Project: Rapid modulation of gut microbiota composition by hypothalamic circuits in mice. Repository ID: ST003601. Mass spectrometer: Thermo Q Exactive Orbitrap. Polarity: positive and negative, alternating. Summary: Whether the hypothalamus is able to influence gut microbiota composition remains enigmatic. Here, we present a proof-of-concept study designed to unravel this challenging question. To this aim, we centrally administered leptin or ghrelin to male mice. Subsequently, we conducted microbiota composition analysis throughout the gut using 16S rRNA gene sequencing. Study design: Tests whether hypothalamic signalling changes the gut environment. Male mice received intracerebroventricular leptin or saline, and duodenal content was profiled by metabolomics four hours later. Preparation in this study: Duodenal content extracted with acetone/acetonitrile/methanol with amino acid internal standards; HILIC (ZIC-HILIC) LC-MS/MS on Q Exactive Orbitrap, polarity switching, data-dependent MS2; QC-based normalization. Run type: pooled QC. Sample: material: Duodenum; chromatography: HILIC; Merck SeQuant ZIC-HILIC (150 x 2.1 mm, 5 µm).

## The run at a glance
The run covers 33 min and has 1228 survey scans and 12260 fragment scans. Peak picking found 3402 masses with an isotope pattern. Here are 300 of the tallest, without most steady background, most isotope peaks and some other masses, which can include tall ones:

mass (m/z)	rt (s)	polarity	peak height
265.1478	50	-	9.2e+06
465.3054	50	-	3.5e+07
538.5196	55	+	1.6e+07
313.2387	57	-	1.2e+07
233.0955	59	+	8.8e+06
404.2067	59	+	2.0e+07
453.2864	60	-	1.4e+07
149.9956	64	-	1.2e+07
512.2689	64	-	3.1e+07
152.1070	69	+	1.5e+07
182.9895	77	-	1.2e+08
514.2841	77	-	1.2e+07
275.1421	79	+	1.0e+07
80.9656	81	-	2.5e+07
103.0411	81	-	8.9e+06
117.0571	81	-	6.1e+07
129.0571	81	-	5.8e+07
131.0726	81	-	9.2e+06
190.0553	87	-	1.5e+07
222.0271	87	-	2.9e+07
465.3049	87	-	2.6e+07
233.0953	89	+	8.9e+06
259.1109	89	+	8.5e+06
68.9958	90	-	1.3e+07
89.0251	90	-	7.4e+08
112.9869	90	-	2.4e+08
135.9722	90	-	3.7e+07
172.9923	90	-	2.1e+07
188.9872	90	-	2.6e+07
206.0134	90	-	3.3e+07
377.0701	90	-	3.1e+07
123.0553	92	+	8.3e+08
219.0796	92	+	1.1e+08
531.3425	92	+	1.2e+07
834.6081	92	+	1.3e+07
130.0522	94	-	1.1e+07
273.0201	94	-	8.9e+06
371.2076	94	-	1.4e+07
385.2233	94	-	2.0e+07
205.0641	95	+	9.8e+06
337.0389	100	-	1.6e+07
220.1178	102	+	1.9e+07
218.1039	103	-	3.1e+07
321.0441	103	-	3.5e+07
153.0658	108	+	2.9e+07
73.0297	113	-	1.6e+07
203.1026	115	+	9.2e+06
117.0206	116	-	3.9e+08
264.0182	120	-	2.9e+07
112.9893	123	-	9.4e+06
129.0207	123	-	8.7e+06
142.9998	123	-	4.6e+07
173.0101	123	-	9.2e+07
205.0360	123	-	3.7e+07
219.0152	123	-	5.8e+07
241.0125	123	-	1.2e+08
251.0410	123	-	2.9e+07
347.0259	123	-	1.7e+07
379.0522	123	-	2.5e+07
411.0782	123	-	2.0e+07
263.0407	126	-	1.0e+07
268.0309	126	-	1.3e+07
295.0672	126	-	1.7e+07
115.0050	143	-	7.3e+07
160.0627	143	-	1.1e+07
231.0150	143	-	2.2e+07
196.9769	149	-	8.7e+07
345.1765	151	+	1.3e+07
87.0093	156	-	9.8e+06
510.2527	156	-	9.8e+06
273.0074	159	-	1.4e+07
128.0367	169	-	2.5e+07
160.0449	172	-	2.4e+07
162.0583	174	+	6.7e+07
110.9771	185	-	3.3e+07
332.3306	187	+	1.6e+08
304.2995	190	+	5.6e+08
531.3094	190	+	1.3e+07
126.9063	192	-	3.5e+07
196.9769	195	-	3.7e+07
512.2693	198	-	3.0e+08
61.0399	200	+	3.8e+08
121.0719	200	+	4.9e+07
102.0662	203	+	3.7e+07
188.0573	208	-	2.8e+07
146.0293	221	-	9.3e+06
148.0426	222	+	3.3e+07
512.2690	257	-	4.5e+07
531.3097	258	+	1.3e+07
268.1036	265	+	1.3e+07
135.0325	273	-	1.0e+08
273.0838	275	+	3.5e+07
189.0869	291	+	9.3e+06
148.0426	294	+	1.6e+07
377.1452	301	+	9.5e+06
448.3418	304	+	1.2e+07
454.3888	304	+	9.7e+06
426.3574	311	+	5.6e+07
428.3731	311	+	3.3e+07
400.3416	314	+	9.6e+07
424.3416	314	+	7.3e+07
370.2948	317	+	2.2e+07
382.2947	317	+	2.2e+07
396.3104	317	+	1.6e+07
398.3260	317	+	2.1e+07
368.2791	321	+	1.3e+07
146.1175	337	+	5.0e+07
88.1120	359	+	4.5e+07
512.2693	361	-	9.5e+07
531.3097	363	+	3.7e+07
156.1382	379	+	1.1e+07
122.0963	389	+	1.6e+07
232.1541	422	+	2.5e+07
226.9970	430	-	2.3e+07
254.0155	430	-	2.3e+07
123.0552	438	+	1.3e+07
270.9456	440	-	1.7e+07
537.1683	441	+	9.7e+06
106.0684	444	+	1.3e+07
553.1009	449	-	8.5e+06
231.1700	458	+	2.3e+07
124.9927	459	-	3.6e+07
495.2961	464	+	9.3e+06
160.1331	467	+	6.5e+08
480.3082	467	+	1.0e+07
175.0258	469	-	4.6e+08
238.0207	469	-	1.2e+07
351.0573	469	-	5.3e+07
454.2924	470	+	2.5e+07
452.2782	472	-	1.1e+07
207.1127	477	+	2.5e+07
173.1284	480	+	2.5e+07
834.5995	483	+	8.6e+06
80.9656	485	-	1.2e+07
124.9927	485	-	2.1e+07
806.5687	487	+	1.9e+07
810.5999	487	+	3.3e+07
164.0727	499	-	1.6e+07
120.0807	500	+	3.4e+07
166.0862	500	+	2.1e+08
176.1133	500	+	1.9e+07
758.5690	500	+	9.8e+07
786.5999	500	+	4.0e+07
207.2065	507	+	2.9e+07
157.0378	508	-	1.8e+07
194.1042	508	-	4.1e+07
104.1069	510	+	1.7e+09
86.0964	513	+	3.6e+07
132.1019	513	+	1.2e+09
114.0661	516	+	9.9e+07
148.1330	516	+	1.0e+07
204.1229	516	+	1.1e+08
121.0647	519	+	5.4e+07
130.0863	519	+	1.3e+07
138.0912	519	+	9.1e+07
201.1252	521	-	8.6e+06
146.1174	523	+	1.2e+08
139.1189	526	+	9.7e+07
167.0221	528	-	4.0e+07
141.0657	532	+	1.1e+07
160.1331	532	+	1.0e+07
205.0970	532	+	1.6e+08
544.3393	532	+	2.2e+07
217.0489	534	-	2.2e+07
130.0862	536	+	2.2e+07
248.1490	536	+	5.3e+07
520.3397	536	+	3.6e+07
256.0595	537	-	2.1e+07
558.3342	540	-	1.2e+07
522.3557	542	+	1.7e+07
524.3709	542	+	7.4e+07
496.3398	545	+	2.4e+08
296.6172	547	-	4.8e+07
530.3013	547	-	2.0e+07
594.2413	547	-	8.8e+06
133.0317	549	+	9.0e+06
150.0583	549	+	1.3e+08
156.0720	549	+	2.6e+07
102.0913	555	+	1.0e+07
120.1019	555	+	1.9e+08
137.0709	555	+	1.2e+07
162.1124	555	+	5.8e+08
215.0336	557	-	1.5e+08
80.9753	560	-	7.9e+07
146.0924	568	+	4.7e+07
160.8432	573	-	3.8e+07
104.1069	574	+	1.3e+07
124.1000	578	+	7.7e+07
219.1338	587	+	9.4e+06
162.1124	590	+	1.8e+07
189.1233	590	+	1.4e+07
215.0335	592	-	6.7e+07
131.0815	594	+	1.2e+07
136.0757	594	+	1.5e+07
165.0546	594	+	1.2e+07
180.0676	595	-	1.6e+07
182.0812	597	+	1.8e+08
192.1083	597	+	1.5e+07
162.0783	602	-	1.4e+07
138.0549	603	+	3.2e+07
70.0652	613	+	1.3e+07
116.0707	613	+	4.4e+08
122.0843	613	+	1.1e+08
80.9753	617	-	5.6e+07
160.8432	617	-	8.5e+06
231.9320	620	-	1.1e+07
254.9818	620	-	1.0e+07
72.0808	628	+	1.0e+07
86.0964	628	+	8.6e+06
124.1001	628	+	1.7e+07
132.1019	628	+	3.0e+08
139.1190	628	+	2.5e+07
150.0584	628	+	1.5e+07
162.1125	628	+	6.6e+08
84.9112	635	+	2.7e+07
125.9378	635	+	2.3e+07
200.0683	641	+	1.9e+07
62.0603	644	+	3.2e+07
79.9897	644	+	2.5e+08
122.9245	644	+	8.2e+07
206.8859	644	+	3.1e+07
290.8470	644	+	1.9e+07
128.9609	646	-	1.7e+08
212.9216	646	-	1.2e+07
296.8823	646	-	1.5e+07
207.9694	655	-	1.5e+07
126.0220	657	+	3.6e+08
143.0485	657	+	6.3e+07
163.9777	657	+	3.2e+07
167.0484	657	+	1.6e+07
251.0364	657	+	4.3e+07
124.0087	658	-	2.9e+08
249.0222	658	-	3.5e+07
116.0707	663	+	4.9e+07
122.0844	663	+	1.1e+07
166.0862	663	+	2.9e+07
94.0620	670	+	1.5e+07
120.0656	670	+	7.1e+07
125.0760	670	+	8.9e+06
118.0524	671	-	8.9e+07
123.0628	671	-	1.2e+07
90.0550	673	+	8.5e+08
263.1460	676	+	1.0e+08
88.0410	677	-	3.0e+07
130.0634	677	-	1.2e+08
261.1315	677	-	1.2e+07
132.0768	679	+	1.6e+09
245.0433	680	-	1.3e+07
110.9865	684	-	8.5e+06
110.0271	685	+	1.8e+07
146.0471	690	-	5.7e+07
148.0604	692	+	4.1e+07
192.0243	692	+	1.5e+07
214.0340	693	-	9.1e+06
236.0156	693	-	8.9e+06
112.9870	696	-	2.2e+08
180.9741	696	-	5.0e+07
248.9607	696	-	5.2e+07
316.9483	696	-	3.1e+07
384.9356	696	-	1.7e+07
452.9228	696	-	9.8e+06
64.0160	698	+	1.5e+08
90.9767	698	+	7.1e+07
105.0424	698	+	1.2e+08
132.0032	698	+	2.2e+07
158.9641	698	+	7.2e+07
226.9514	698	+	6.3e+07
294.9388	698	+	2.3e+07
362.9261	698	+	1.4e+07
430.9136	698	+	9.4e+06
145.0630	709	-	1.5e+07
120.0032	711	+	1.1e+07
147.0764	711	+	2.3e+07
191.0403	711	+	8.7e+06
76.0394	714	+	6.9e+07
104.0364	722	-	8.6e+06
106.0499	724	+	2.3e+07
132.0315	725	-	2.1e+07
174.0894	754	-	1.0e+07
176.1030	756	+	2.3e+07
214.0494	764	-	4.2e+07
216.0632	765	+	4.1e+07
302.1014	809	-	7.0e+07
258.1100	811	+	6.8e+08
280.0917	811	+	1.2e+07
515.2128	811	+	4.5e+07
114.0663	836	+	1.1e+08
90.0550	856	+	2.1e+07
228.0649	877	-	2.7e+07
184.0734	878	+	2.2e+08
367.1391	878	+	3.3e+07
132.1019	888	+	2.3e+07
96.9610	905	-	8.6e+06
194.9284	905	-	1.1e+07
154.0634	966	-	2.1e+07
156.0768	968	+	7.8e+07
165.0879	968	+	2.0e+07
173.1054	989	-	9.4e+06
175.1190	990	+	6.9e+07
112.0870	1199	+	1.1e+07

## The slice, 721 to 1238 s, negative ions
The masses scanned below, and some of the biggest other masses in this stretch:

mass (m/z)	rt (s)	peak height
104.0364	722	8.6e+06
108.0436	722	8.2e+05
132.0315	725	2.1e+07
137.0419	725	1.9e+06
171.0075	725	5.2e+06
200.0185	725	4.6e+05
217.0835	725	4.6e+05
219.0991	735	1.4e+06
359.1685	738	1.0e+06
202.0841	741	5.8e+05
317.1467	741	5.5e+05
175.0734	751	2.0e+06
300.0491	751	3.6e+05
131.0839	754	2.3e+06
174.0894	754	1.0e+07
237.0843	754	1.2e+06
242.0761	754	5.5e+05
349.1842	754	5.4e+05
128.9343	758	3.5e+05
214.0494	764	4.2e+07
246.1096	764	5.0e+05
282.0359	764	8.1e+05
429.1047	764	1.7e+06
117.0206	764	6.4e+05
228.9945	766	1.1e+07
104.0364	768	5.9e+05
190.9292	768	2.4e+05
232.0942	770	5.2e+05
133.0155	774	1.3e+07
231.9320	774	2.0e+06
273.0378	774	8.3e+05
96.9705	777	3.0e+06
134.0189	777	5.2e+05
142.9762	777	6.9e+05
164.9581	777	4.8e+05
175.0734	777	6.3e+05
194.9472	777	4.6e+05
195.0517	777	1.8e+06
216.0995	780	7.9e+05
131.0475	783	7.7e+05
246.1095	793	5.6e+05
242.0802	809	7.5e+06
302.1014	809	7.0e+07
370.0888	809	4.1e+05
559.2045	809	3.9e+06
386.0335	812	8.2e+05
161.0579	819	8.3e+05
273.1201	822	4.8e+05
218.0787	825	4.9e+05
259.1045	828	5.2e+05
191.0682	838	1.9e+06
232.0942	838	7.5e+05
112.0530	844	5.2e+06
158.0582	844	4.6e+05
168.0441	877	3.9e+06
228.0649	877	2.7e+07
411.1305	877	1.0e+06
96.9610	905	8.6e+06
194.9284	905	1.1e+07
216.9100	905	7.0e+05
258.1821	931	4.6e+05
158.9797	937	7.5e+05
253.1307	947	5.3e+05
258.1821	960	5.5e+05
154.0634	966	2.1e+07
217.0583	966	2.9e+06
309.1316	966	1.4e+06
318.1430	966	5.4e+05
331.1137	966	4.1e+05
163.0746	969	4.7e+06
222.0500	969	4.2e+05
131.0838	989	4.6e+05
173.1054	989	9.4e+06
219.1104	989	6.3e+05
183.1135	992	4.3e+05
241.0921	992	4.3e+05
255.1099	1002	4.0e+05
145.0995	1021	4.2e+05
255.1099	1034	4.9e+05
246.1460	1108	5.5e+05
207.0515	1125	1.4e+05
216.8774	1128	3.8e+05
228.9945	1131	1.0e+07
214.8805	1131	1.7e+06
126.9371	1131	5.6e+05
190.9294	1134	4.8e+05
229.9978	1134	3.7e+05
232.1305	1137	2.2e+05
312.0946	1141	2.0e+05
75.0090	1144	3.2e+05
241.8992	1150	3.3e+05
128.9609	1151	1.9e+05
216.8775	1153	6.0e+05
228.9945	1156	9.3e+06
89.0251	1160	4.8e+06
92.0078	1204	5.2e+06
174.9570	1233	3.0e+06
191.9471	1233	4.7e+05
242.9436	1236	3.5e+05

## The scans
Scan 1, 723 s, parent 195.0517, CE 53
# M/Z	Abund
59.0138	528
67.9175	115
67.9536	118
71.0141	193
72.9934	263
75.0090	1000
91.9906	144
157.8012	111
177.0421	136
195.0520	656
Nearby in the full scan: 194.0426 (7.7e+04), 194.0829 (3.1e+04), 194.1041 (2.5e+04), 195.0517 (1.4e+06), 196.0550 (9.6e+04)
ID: Ion formula C6H11O7-; adduct and structure open. Confidence 0.92.
Peak formulas, by exact mass: 195.0520: C6H11O7- precursor; 75.0090: C2H3O3-; 72.9934: C2HO3-; 71.0141: C3H3O2-; 59.0138: C2H3O2-

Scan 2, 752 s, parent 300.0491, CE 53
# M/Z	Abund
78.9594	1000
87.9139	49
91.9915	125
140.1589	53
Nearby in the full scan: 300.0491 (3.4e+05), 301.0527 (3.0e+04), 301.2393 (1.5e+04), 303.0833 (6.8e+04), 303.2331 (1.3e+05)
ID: Likely formula C8H16NO9P ([M-H]-, ion C8H15NO9P-). Confidence 0.90.
Structure candidates for C8H16NO9P [M-H]-, most likely first: N-Acetyl-glucosamine 1-phosphate, CC(=O)NC1C(OP(=O)(O)O)OC(CO)C(O)C1O, p=0.27; something else, p=0.73
Peak formulas, by exact mass: 78.9594: O3P-

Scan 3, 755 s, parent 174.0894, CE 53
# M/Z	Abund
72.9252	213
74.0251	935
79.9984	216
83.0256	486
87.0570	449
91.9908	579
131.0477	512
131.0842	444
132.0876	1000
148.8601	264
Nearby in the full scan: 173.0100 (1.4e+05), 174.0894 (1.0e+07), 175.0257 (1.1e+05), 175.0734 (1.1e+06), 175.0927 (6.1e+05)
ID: Losses from the precursor: HNCO to 131.0842, C3H9NO2 to 83.0256. Low-mass fragments fit 83.0256 C3H3N2O-, 74.0251 C2H4NO2-. Commonly read as 74.0251 (glycinate), though other structures fit.

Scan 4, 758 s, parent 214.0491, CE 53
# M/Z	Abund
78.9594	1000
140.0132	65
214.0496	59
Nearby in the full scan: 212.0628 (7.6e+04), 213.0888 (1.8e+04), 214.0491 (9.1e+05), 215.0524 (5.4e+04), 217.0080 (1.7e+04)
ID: [M-H]- of C5H14NO6P, probably glycerol-3-phosphoethanolamine, NCCOP(=O)(O)OCC(O)CO. Confidence 0.74.
Structure candidates for C5H14NO6P [M-H]-, most likely first: glycerol-3-phosphoethanolamine, NCCOP(=O)(O)OCC(O)CO, p=0.74; something else, p=0.26
Peak formulas, by exact mass: 214.0496: C5H13NO6P- precursor; 78.9594: O3P- metaphosphate

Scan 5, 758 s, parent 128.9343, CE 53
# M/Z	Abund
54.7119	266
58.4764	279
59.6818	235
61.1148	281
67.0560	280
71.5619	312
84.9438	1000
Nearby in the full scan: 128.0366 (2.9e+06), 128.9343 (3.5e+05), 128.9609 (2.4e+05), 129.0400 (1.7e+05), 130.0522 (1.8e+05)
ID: Reads as inorganic or metal-containing ion. This scan alone may not settle the call. Confidence 0.78. The spectrum may be mixed.

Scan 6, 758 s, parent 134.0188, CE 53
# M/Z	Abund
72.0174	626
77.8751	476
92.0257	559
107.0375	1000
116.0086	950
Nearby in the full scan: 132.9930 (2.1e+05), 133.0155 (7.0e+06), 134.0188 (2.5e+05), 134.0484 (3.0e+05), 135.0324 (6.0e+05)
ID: Best ion formula, uncertain: C5HN4O-. The selected precursor is its M+1 isotope peak. The spectrum may be mixed.

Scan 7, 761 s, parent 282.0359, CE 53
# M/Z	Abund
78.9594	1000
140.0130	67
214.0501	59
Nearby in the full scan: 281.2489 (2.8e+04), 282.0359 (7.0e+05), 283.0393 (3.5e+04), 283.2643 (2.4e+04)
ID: Comes out with scan 4, and the two masses fit one molecule, C5H14NO6P, as [M-H]- there and [M-H+HCOONa]- here. [M-H+HCOONa]- of C5H14NO6P, probably glycerol-3-phosphoethanolamine, NCCOP(=O)(O)OCC(O)CO. Another ion of the same compound would help confirm this. Confidence 0.71.
Peak formulas, by exact mass: 78.9594: O3P- metaphosphate

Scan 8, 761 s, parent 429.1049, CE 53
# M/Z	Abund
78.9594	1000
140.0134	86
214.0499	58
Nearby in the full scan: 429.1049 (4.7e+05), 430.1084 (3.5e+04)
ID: Elutes with scan 4, and together they fit one molecule, C5H14NO6P, as [M-H]- there and [2M-H]- here. The ion is then C10H27N2O12P2-.
Peak formulas, by exact mass: 78.9594: O3P-

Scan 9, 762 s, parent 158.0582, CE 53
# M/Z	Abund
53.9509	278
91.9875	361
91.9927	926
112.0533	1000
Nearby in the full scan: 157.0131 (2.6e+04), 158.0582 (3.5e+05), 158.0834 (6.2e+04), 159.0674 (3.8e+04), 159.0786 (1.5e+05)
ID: Best ion formula, uncertain: C3H13NO4P-. This scan alone may not settle the call. Some main peaks are unassigned, so the spectrum may be mixed.

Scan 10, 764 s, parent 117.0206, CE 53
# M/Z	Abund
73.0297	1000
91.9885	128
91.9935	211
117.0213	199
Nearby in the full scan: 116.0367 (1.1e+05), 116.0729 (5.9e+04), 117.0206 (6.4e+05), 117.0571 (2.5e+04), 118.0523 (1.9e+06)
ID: Best ion formula, uncertain: C5HN4-. Another ion of the same compound would help confirm this.

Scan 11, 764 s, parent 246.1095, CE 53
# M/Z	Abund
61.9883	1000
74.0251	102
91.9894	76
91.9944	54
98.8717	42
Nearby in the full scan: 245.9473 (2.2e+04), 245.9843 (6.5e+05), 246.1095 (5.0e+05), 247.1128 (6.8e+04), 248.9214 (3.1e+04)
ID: Ion formula C9H16N3O5-; adduct and structure open. Confidence 0.99.
Peak formulas, by exact mass: 74.0251: C2H4NO2-

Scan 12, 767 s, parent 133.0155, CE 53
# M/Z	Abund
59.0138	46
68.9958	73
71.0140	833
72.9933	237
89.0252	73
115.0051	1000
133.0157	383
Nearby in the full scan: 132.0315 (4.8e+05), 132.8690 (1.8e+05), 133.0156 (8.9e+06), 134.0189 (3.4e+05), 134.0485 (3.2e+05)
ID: Best ion formula, uncertain: C5HN4O-. This scan alone may not settle the call.

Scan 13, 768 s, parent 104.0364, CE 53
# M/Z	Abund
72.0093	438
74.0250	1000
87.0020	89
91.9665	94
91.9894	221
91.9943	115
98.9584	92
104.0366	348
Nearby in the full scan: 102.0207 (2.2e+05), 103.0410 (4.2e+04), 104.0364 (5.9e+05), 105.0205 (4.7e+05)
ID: Losses from the precursor: CH2O to 74.0250, CH4O to 72.0093. Low-mass fragments fit 74.0250 C2H4NO2-, 72.0093 C2H2NO2-. Commonly read as 74.0250 (glycinate), though other structures fit.

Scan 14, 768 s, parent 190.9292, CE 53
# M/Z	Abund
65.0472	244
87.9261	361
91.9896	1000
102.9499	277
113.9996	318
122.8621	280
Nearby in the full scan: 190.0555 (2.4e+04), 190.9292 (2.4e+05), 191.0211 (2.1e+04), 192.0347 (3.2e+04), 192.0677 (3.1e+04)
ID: Reads as inorganic or metal-containing ion. This scan alone may not settle the call. Confidence 0.78.

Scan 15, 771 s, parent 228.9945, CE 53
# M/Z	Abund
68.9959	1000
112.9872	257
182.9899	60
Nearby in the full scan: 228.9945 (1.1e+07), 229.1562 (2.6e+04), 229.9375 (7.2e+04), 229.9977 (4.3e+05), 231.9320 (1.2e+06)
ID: Best ion formula, uncertain: C4H3F6O4-. Confidence 0.84.
Peak formulas, by exact mass: 68.9959: CF3-

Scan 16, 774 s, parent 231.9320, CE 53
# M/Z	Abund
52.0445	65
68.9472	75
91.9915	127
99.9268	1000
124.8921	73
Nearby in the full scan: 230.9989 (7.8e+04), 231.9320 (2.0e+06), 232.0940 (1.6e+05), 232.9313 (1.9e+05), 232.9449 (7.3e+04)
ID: Reads as inorganic or metal-containing ion. Confidence 0.65.

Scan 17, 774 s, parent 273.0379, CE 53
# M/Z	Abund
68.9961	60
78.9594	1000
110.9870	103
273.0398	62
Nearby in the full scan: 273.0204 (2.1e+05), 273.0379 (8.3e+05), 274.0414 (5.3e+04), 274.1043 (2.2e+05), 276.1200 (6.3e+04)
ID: Likely formula C7H15O9P ([M-H]-, ion C7H14O9P-). Confidence 1.00.
Structure candidates for C7H15O9P [M-H]-, most likely first: COP(=O)(O)OC1C(O)C(O)C(O)C(O)C1O, p=0.48; COP(=O)(O)OC1OC(CO)C(O)C(O)C1O, p=0.09; COC1C(O)C(O)C(O)C(O)C1OP(=O)(O)O, p=0.04; something else, p=0.39
Peak formulas, by exact mass: 273.0398: C7H14O9P- precursor; 78.9594: O3P-

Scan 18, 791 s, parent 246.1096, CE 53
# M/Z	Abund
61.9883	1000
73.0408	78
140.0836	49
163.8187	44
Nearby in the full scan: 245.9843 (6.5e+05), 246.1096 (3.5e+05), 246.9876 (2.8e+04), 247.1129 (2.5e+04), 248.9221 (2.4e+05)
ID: Ion formula C9H16N3O5-; adduct and structure open. Confidence 0.98.
Peak formulas, by exact mass: 140.0836: C6H10N3O-; 73.0408: C2H5N2O-

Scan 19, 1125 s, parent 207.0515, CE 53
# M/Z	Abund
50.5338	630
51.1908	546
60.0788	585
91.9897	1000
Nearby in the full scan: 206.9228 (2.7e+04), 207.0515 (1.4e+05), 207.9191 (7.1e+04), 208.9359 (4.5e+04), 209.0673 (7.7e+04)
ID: Best ion formula, uncertain: C7H11O7-. This scan alone may not settle the call. Some main peaks are unassigned, so the spectrum may be mixed.

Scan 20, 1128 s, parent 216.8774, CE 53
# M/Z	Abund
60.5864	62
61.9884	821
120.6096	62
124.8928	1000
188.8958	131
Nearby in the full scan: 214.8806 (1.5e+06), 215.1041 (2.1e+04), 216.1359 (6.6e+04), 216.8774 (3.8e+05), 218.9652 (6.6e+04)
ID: Reads as inorganic or metal-containing ion. Confidence 0.80.

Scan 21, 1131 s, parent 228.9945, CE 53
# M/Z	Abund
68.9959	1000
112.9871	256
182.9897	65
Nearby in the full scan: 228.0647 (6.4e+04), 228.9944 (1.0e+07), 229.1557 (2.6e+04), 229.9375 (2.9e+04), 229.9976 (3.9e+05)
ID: Best ion formula, uncertain: C4H3F6O4-. Confidence 0.84.
Peak formulas, by exact mass: 182.9897: C3HF6O2- loss of CH2O2; 68.9959: CF3-

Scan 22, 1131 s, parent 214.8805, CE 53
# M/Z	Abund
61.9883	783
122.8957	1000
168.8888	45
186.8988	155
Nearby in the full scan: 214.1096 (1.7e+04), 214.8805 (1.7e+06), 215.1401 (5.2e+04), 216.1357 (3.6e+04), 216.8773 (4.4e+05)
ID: Reads as inorganic or metal-containing ion. Confidence 0.80.

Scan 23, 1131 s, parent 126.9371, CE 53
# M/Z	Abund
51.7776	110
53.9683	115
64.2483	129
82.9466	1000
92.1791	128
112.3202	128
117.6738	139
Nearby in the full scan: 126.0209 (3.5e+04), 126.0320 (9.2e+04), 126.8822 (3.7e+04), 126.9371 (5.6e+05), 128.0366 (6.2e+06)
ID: Reads as inorganic or metal-containing ion. This scan alone may not settle the call. Confidence 0.78.

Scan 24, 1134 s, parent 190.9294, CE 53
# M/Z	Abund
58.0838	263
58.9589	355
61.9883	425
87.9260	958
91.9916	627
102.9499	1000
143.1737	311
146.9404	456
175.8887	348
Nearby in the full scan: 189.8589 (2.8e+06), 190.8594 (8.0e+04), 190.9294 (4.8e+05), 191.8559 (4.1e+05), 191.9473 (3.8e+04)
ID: Reads as inorganic or metal-containing ion. Confidence 0.80.

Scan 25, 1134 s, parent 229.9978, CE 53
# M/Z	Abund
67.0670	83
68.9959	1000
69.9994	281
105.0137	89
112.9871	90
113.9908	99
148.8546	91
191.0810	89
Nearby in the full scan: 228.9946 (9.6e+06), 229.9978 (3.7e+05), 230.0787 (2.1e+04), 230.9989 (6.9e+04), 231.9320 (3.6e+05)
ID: Best ion formula, uncertain: C4H3F6O4-. The selected precursor is its M+1 isotope peak. Confidence 0.78.

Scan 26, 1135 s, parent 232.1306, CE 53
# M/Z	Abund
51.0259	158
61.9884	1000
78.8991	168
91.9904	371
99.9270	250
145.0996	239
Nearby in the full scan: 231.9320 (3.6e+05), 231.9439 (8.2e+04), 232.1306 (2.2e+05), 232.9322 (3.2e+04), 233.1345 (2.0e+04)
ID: Best ion formula, uncertain: C9H18N3O4-. This scan alone may not settle the call. Confidence 0.86. The spectrum may be mixed.

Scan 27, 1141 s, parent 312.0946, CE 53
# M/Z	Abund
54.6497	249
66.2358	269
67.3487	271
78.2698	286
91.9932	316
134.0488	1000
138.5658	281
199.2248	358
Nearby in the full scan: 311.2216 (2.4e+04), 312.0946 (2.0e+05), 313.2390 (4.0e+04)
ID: Best ion formula, uncertain: C11H14N5O6-. Some main peaks are unassigned, so the spectrum may be mixed.

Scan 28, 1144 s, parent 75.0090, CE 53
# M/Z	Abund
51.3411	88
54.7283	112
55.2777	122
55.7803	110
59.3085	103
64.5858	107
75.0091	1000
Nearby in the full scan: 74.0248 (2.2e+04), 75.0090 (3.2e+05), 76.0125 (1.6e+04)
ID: Ion formula C2H3O3-; adduct and structure open. This scan alone may not settle the call.

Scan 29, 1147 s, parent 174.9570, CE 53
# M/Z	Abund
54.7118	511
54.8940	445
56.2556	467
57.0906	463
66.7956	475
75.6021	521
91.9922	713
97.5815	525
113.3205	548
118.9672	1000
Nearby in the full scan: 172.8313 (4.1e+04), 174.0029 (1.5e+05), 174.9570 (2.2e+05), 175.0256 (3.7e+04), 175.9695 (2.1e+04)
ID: Best ion formula, uncertain: C2H5ClO5P-. This scan alone may not settle the call. Some main peaks are unassigned, so the spectrum may be mixed.

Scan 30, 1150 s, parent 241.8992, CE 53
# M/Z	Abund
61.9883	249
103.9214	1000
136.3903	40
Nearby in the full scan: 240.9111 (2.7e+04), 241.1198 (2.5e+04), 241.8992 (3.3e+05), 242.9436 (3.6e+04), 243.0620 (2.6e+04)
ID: Reads as inorganic or metal-containing ion. This scan alone may not settle the call. Confidence 0.78.

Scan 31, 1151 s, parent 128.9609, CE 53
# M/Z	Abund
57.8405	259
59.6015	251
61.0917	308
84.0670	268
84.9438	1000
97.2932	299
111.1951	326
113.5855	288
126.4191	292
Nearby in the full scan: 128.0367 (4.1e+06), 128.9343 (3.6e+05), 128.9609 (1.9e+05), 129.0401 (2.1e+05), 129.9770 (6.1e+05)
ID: Reads as inorganic or metal-containing ion. This scan alone may not settle the call. Confidence 0.78. The spectrum may be mixed.

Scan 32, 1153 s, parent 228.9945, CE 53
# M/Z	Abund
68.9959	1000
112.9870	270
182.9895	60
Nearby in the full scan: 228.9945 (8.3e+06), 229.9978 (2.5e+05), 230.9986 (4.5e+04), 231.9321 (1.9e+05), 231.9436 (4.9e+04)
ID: Best ion formula, uncertain: C4H3F6O4-. Confidence 0.84.
Peak formulas, by exact mass: 182.9895: C3HF6O2- loss of CH2O2; 68.9959: CF3-

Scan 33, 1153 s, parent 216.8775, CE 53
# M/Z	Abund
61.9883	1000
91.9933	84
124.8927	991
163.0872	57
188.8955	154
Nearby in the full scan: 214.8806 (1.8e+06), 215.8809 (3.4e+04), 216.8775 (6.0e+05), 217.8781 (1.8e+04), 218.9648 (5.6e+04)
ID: Reads as inorganic or metal-containing ion. Confidence 0.80.

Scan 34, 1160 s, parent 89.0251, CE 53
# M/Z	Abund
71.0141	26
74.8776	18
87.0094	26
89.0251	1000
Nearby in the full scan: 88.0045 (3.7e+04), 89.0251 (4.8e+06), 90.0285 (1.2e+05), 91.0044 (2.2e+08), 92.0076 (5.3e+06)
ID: Likely formula C3H6O3 ([M-H]-, ion C3H5O3-).

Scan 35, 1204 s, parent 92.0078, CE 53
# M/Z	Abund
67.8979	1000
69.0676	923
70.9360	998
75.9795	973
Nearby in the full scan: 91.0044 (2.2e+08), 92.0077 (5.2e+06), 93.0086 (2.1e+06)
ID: Reads as inorganic or metal-containing ion. Confidence 0.65.

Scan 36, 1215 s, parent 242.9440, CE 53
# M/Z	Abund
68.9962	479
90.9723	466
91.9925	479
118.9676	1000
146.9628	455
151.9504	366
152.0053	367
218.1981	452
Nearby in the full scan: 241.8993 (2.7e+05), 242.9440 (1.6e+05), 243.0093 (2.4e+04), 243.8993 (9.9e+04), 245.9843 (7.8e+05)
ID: Reads as inorganic or metal-containing ion. Confidence 0.80.

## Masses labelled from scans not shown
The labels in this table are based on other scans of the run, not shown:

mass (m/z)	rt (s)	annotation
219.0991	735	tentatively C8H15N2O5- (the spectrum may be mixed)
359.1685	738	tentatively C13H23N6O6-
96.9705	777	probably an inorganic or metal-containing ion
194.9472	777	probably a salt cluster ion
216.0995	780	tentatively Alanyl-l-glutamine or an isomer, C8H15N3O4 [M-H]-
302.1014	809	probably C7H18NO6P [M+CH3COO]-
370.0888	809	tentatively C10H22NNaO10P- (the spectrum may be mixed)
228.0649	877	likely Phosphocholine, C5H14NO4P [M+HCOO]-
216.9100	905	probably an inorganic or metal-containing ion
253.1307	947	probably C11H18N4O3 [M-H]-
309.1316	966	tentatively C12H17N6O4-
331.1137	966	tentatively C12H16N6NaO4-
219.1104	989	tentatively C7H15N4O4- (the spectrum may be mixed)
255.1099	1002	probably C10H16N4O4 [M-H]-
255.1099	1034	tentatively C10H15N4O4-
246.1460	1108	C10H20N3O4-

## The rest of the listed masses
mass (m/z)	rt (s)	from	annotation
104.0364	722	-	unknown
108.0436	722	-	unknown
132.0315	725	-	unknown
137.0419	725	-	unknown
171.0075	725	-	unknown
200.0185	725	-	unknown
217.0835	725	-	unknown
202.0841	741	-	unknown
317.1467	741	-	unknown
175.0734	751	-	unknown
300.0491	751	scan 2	probably C8H16NO9P [M-H]-
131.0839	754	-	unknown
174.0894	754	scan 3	unknown
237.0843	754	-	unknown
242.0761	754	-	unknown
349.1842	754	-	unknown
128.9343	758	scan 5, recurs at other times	probably an inorganic or metal-containing ion (perhaps background, or a peak's tail)
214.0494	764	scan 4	likely glycerol-3-phosphoethanolamine, C5H14NO6P [M-H]-
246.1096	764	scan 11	C9H16N3O5-
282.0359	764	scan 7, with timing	probably [M-H+HCOONa]- of the molecule that gives 214.0494 (likely glycerol-3-phosphoethanolamine)
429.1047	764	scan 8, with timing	probably [2M-H]- of the molecule that gives 214.0494 (likely glycerol-3-phosphoethanolamine)
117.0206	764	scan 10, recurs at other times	tentatively C5HN4- (perhaps background, or a peak's tail)
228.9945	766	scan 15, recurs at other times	tentatively C4H3F6O4- (perhaps background, or a peak's tail)
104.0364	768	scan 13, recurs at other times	unknown (perhaps background, or a peak's tail)
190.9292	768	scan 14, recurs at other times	probably an inorganic or metal-containing ion (perhaps background, or a peak's tail)
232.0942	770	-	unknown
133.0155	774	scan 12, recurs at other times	tentatively C5HN4O- (perhaps background, or a peak's tail)
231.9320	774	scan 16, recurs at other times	probably an inorganic or metal-containing ion (perhaps background, or a peak's tail)
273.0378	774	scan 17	probably C7H15O9P [M-H]-
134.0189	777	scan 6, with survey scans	probably an isotope peak of 133.0155
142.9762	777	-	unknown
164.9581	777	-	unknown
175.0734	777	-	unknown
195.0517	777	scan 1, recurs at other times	C6H11O7- (perhaps background, or a peak's tail)
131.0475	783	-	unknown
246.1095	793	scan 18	C9H16N3O5-
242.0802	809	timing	probably [M-H]- of the molecule that gives 302.1014 (C7H18NO6P)
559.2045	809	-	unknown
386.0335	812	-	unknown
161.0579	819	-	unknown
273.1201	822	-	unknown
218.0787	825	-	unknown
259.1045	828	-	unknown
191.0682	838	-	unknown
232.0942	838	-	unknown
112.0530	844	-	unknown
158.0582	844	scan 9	tentatively C3H13NO4P- (the spectrum may be mixed)
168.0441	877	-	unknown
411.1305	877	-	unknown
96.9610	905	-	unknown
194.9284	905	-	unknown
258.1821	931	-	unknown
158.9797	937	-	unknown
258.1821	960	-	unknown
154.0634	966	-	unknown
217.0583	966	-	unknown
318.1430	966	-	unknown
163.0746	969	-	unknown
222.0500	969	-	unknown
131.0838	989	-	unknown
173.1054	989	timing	probably [M-H]- of the molecule that gives 219.1104 (tentatively C6H14N4O2)
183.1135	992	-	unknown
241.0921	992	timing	probably [M-H+HCOONa]- of the molecule that gives 219.1104 (tentatively C6H14N4O2)
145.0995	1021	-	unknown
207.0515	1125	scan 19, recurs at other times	tentatively C7H11O7- (the spectrum may be mixed) (perhaps background, or a peak's tail)
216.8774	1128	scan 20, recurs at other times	probably an inorganic or metal-containing ion (perhaps background, or a peak's tail)
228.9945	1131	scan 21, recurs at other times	tentatively C4H3F6O4- (perhaps background, or a peak's tail)
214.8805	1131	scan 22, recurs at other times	probably an inorganic or metal-containing ion (perhaps background, or a peak's tail)
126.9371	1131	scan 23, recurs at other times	probably an inorganic or metal-containing ion (perhaps background, or a peak's tail)
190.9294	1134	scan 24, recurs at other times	probably an inorganic or metal-containing ion (perhaps background, or a peak's tail)
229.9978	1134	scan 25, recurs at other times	perhaps an isotope peak of C4H3F6O4- (perhaps background, or a peak's tail)
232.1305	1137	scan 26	tentatively C9H18N3O4- (the spectrum may be mixed)
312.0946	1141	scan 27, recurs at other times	tentatively C11H14N5O6- (the spectrum may be mixed) (perhaps background, or a peak's tail)
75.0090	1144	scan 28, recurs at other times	probably C2H3O3- (perhaps background, or a peak's tail)
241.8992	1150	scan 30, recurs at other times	probably an inorganic or metal-containing ion (perhaps background, or a peak's tail)
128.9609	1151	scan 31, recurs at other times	probably an inorganic or metal-containing ion (perhaps background, or a peak's tail)
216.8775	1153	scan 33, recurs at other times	probably an inorganic or metal-containing ion (perhaps background, or a peak's tail)
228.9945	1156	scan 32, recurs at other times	tentatively C4H3F6O4- (perhaps background, or a peak's tail)
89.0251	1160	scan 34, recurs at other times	probably C3H6O3 [M-H]- (perhaps background, or a peak's tail)
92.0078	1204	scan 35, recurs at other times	probably an inorganic or metal-containing ion (perhaps background, or a peak's tail)
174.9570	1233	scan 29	tentatively C2H5ClO5P- (the spectrum may be mixed)
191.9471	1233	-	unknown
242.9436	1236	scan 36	probably an inorganic or metal-containing ion

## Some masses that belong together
- At 764 s, 3 masses probably come from one molecule, likely glycerol-3-phosphoethanolamine (C5H14NO6P): 214.0494 [M-H]-, 282.0359 [M-H+HCOONa]- and 429.1047 [2M-H]-.
- At 809 s, 2 masses probably come from one molecule, C7H18NO6P: 302.1014 [M+CH3COO]- and 242.0802 [M-H]-.
- At 989 s, 3 masses probably come from one molecule, C6H14N4O2: 219.1104 [M+HCOO]-, 173.1054 [M-H]- and 241.0921 [M-H+HCOONa]-.